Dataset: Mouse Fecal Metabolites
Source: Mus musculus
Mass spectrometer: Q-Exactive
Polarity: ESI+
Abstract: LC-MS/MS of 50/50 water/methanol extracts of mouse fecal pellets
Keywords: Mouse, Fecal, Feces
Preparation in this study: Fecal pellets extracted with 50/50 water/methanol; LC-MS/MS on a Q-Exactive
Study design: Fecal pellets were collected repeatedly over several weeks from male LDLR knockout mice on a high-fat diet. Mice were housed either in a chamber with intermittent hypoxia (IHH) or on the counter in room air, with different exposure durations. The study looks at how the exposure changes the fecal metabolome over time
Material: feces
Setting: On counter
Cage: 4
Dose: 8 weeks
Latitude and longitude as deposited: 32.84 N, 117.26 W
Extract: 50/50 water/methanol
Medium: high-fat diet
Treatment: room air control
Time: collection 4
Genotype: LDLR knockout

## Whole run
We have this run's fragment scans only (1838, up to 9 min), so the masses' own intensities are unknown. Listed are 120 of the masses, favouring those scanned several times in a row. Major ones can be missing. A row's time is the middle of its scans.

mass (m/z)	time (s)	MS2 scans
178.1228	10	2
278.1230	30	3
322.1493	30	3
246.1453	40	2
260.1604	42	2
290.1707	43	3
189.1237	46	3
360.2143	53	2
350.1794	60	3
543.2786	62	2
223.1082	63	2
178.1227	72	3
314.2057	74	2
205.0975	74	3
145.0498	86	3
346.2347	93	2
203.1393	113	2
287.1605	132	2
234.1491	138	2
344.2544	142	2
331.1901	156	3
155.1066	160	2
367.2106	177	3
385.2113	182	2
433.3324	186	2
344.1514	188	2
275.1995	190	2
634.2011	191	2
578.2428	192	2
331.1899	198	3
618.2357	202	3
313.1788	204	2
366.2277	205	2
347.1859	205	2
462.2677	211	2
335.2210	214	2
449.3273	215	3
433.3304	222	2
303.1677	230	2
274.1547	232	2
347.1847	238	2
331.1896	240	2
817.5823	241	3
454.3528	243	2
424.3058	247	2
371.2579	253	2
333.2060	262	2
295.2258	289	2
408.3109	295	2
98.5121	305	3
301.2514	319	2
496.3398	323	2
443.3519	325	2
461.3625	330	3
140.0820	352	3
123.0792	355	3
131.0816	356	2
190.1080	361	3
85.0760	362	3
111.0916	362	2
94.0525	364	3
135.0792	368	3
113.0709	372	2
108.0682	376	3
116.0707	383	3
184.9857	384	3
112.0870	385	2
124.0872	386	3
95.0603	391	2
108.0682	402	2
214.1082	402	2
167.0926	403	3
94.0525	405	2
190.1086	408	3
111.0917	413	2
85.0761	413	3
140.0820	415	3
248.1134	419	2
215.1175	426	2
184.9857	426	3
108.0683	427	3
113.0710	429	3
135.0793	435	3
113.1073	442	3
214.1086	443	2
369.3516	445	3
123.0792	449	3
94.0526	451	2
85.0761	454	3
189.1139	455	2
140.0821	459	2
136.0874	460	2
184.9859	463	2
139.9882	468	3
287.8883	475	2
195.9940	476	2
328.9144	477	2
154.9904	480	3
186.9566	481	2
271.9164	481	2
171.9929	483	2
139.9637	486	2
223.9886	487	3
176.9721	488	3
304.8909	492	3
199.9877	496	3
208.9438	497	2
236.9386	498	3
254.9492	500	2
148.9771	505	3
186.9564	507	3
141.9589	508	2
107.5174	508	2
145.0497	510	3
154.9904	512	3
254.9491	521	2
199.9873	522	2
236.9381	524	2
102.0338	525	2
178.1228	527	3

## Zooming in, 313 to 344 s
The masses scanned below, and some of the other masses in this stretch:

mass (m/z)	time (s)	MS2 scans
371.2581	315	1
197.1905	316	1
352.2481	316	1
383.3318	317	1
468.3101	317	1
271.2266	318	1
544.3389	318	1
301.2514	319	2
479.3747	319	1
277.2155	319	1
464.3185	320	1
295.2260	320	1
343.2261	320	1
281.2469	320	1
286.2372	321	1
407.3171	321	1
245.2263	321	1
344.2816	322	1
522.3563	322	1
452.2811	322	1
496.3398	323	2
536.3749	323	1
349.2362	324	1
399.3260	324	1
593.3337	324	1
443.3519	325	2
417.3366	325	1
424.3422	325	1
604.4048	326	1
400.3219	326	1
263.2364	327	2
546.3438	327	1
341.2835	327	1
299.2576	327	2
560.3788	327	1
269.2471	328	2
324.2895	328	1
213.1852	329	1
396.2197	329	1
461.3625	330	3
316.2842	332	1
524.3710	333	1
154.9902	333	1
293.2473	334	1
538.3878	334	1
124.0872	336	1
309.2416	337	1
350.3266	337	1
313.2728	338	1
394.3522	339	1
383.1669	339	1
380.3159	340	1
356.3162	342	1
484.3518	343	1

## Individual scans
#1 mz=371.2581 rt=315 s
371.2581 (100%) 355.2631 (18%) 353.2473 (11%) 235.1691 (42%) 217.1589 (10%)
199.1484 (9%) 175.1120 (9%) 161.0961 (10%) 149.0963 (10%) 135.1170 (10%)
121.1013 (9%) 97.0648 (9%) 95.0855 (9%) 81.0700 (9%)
Neutral losses: H2O to 353.2473. Likely 3-oxochola-4,6-dien-24-oate, CC(CCC(=O)O)C1CCC2C3C=CC4=CC(=O)CCC4(C)C3CCC12C (C24H34O3, [M+H]+). (p = 0.86). Class: Steroids and steroid derivatives.
Candidates for C24H34O3 [M+H]+, with the chance of each: 3-oxochola-4,6-dien-24-oate, CC(CCC(=O)O)C1CCC2C3C=CC4=CC(=O)CCC4(C)C3CCC12C, p=0.86; C=CCC1CC2=CC(=O)CCC2(C)C2CCC3(C)C(CC(=O)O)CCC3C12, p=0.03; other, p=0.11

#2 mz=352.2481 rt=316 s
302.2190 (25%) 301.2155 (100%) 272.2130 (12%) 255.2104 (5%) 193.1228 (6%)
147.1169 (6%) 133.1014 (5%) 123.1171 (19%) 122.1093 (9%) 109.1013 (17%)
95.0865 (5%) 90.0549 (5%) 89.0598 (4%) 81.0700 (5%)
Peaks explained: 147.1169 C11H15+, 123.1171 C9H15+, 109.1013 C8H13+. Tentative composition C20H34NO4+.

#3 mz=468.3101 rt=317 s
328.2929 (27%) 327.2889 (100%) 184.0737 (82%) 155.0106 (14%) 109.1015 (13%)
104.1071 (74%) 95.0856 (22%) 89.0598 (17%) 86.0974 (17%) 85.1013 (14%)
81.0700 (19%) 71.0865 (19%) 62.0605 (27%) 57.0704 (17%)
The ion is C22H47NO7P+. (p = 1.00) Class: Glycerophospholipids.

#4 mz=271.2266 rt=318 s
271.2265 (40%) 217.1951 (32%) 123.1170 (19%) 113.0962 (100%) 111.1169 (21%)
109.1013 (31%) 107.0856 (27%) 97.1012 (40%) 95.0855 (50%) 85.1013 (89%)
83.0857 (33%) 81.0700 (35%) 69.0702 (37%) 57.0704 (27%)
Neutral losses: 3 H2O to 217.1951. Fragments: 113.0962 C7H13O+, 85.1013 C6H13+. Ion C16H31O3+, likely [M+H]+ of C16H30O3; structure open. (p = 0.88)

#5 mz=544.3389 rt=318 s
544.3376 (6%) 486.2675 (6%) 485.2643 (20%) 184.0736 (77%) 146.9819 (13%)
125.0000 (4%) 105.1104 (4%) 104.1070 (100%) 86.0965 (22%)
Neutral losses: C3H9N to 485.2643. Ion C26H52NNaO7P+, likely [M+Na]+ of C26H52NO7P; structure open. (p = 0.80) Class: Glycerophospholipids.

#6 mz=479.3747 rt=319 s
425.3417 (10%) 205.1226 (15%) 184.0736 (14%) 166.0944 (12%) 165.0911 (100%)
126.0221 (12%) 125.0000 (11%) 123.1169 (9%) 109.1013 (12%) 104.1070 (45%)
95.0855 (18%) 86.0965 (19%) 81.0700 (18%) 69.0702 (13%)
Neutral losses: 3 H2O to 425.3417. Small ions: 104.1070 C5H14NO+, 95.0855 C7H11+, 86.0965 C5H12N+, 81.0700 C6H9+, 69.0702 C5H9+. Commonly read as 104.1070 (choline), though other structures fit. No formula scored well. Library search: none.

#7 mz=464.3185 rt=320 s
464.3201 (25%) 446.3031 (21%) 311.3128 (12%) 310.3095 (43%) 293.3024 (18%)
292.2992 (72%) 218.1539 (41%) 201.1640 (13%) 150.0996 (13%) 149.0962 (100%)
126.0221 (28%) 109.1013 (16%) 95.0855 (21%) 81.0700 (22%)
Small ions: 109.1013 C8H13+, 95.0855 C7H11+, 81.0700 C6H9+. No formula scored well. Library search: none.

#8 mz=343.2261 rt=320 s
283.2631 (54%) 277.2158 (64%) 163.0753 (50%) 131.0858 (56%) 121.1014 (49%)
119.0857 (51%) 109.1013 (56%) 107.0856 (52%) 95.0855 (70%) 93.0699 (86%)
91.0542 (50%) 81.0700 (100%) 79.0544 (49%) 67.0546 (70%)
The ion is C22H31O3+. This scan alone may not settle the call. (p = 0.98)

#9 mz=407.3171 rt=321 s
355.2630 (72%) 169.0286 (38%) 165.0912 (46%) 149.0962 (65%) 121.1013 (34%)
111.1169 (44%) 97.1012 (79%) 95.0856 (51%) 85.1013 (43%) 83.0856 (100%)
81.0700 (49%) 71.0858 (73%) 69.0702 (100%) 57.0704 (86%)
Assigned product ions: 355.2630 C24H35O2+, 97.1012 C7H13+, 83.0856 C6H11+, 71.0858 C5H11+, 69.0702 C5H9+, 57.0704 C4H9+. Tentative composition C25H43O4+. (p = 0.69)

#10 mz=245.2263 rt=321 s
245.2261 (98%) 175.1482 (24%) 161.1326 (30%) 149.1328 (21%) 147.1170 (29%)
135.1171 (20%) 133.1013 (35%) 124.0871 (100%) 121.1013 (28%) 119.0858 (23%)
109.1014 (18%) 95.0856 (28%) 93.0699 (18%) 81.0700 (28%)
Fragment formulas: 161.1326 C12H17+, 147.1170 C11H15+, 133.1013 C10H13+. The ion is C18H29+. (p = 0.92).
Candidates for C18H28 [M+H]+, with the chance of each: octadeca-1,3,6,9,12-pentaene, C=CC=CCC=CCC=CCC=CCCCCC, p=0.07; other, p=0.93

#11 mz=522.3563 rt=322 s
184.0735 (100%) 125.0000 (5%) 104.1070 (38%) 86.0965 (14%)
Elutes with scan 5, and the two masses fit one molecule, C26H52NO7P, as [M+Na]+ there and [M+H]+ here. Fragments: 184.0735 C5H15NO4P+, 125.0000 C2H6O4P+, 104.1070 C5H14NO+, 86.0965 C5H12N+. lysophosphatidylcholine; LPC 18:1; C26H52NO7P; [M+H]+.

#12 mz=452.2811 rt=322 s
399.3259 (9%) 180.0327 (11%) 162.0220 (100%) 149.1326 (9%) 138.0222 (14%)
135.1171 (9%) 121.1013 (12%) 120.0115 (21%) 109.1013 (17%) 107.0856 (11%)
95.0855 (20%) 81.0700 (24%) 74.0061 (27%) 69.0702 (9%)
[M+H]+ of C25H41NO4S; best candidate, uncertain: CC(=O)NC(CS(=O)CC=C(C)CCC=C(C)CCC=C(C)CCC=C(C)C)C(=O)O. (p = 0.52).
Candidates for C25H41NO4S [M+H]+, with the chance of each: CC(=O)NC(CS(=O)CC=C(C)CCC=C(C)CCC=C(C)CCC=C(C)C)C(=O)O, p=0.52; other, p=0.48

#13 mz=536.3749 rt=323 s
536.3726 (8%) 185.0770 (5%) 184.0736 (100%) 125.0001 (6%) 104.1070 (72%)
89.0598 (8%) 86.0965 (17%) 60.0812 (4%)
A weak lead: LPC 19:1, C27H54NO7P, [M+H]+. This scan alone may not settle the call. (p = 0.53)

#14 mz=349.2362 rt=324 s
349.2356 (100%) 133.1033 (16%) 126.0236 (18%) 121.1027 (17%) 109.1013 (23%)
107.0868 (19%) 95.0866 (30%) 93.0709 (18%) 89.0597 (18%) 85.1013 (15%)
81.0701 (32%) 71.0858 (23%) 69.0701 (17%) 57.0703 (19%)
Small ions: 109.1013 C8H13+, 95.0866 C7H11+, 81.0701 C6H9+, 71.0858 C5H11+, 57.0703 C4H9+. No formula scored well. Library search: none.

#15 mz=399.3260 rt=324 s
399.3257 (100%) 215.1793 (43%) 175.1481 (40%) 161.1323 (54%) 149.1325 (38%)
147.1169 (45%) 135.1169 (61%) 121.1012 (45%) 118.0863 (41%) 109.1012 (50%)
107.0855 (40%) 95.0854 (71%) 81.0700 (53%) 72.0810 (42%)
Ion C27H43O2+, likely [M+H-2H2O]+ of C27H46O4; structure open. (p = 0.74).
Candidates, with the chance of each: 3beta,7beta-Dihydroxy-5beta-cholestan-26-oic acid, CC(CCCC(C)C1CCC2C3C(O)CC4CC(O)CCC4(C)C3CCC12C)C(=O)O as [M+H-2H2O]+, p=0.21; 3-hydroxy-5-cholestenoic acid, CC(CCCC(C)C1CCC2C3CC=C4CC(O)CCC4(C)C3CCC12C)C(=O)O as [M+H-H2O]+, p=0.20; other, p=0.59

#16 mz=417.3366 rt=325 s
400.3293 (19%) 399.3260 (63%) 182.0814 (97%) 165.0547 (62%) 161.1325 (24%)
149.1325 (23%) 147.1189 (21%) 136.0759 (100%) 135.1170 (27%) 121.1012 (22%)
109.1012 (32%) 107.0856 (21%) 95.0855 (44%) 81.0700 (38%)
Elutes with scan 15, and together they fit one molecule, C27H46O4, as [M+H-2H2O]+ there and [M+H-H2O]+ here. That would make the ion C27H45O3+.
Candidates, with the chance of each: Calcitriol, C=C1C(=CC=C2CCCC3(C)C2CCC3C(C)CCCC(C)(C)O)CC(O)CC1O as [M+H]+, p=0.07; 3-hydroxy-5-cholestenoic acid, CC(CCCC(C)C1CCC2C3CC=C4CC(O)CCC4(C)C3CCC12C)C(=O)O as [M+H]+, p=0.06; CC(CCC(O)C(C)C(=O)O)C1CCC2C3CCC4CC(O)CCC4(C)C3CCC12C as [M+H-H2O]+, p=0.03; other, p=0.84

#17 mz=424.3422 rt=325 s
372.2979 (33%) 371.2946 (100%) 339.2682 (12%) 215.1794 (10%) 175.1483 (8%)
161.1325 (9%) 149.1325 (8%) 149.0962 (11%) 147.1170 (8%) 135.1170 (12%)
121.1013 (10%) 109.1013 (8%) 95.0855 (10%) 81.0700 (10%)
[M+NH4]+ of C25H42O4; probably Methyl Deoxycholate, COC(=O)CCC(C)C1CCC2C3CCC4CC(O)CCC4(C)C3CC(O)C12C or a near isomer. (p = 0.88). Class: Steroids and steroid derivatives.
Candidates for C25H42O4 [M+NH4]+, with the chance of each: Methyl Deoxycholate, COC(=O)CCC(C)C1CCC2C3CCC4CC(O)CCC4(C)C3CC(O)C12C, p=0.39; COC(=O)CCC(C)C1CCC2C3C(O)CC4CC(O)CCC4(C)C3CCC12C, p=0.08; COC(=O)CCC(C)C1CCC2C3CC(O)C4CC(O)CCC4(C)C3CCC12C, p=0.04; COC(=O)CCC(C)C1CCC2C3CCC4CC(O)CCC4(C)C3C(O)CC12C, p=0.03; other, p=0.46

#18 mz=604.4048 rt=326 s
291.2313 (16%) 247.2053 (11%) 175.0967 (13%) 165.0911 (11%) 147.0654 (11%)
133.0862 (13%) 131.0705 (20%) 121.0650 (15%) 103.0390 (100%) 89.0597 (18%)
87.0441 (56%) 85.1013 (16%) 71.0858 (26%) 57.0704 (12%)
[M+NH4]+ of C31H54O10; a weak lead is CCCCCCCCCc1ccc(OCCOCCOCCOCCOCCOCCOCCOCC(=O)O)cc1 or something close to it. (p = 0.52). Class: Phenol ethers.
Candidates for C31H54O10 [M+NH4]+, with the chance of each: CCCCCCCCCc1ccc(OCCOCCOCCOCCOCCOCCOCCOCC(=O)O)cc1, p=0.39; CCC(C)CCC(CC)c1ccc(OCCOCCOCCOCCOCCOCCOCCOCC(=O)O)cc1, p=0.05; CCCCCCC(C)(C)c1ccc(OCCOCCOCCOCCOCCOCCOCCOCC(=O)O)cc1 (in silico), p=0.03; other, p=0.53

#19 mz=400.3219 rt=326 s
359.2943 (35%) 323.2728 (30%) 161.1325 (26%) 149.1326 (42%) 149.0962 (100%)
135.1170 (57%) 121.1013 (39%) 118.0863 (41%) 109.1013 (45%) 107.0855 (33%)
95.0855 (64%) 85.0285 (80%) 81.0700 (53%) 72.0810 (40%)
Assigned ions: 149.0962 C10H13O+, 95.0855 C7H11+, 85.0285 C4H5O2+. Tentative composition C26H42NO2+. (p = 0.58)

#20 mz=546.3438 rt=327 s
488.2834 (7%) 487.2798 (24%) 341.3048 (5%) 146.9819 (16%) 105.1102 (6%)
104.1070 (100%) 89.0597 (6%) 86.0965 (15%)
Small ions: 104.1070 C5H14NO+, 89.0597 C4H9O2+, 86.0965 C5H12N+. Commonly read as 104.1070 (choline), though other structures fit. No formula scored well. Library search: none.

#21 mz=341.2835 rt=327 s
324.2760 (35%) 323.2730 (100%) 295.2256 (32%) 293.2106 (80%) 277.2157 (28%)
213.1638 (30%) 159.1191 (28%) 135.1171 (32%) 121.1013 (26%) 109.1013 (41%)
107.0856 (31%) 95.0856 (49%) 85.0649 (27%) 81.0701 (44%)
Neutral losses: H2O to 323.2730. Small ions: 135.1171 C10H15+, 109.1013 C8H13+, 107.0856 C8H11+, 95.0856 C7H11+, 81.0701 C6H9+. No formula scored well. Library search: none.

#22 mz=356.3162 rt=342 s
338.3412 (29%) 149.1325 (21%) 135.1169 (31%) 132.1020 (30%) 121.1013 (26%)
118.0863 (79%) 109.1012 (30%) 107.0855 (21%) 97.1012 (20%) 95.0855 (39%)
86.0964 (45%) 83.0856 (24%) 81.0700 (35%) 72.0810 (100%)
Assigned product ions: 118.0863 C5H12NO2+, 72.0810 C4H10N+. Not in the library, but it fragments like Leu-C16:0 (CCCCCCCCCCCCCCCC(=O)NC(CC(C)C)C(=O)O) offset by -14.0157 = -CH2. 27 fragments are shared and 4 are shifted. So [M+H]+ of C21H41NO3. The link is tentative.

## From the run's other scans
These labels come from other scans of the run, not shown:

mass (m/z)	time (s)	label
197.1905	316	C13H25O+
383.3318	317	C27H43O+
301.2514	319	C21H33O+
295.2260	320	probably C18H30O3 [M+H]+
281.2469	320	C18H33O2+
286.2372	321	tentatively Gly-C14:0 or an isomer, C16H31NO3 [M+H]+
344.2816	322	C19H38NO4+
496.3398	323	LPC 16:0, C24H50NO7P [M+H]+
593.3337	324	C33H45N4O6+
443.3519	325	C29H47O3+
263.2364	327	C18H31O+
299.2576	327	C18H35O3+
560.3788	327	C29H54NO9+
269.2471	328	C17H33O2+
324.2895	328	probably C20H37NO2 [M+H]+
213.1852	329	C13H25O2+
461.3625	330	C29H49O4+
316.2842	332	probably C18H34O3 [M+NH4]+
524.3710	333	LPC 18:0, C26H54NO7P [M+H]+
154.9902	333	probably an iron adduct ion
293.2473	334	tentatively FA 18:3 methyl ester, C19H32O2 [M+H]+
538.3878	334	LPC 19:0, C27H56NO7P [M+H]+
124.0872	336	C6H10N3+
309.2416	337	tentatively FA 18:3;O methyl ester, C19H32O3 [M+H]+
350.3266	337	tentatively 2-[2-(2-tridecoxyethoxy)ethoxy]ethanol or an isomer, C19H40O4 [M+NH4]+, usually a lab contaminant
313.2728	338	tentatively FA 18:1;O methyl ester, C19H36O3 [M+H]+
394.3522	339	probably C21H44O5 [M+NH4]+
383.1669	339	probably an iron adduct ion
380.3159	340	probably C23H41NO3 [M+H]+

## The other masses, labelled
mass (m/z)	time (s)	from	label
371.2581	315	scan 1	likely 3-oxochola-4,6-dien-24-oate, C24H34O3 [M+H]+
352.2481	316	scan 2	tentatively C20H34NO4+
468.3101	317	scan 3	C22H47NO7P+
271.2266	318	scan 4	probably C16H30O3 [M+H]+
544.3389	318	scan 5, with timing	probably [M+Na]+ of the molecule that gives 522.3563 (LPC 18:1)
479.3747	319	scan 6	unknown
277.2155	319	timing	probably [M+H-H2O]+ of the molecule that gives 295.2260 (C18H30O3)
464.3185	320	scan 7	unknown
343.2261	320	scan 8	probably C22H31O3+
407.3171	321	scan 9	tentatively C25H43O4+
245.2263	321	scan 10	C18H29+
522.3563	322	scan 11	LPC 18:1, C26H52NO7P [M+H]+
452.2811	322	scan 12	tentatively CC(=O)NC(CS(=O)CC=C(C)CCC=C(C)CCC=C(C)CCC=C(C)C)C(=O)O, C25H41NO4S [M+H]+
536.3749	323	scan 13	tentatively LPC 19:1, C27H54NO7P [M+H]+
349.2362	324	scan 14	unknown
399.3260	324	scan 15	probably C27H46O4 [M+H-2H2O]+
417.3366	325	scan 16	C27H45O3+
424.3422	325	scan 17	likely Methyl Deoxycholate or an isomer, C25H42O4 [M+NH4]+
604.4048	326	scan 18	tentatively CCCCCCCCCc1ccc(OCCOCCOCCOCCOCCOCCOCCOCC(=O)O)cc1 or an isomer, C31H54O10 [M+NH4]+, usually a lab contaminant
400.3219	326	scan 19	tentatively C26H42NO2+
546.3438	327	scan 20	unknown
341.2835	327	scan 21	unknown
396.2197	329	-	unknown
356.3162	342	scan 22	probably C21H41NO3 [M+H]+
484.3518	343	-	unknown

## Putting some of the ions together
- At 320 s, 2 masses probably come from one molecule, C18H30O3: 295.2260 [M+H]+ and 277.2155 [M+H-H2O]+.
- At 322 s, 2 masses probably come from one molecule, LPC 18:1 (C26H52NO7P): 522.3563 [M+H]+ and 544.3389 [M+Na]+.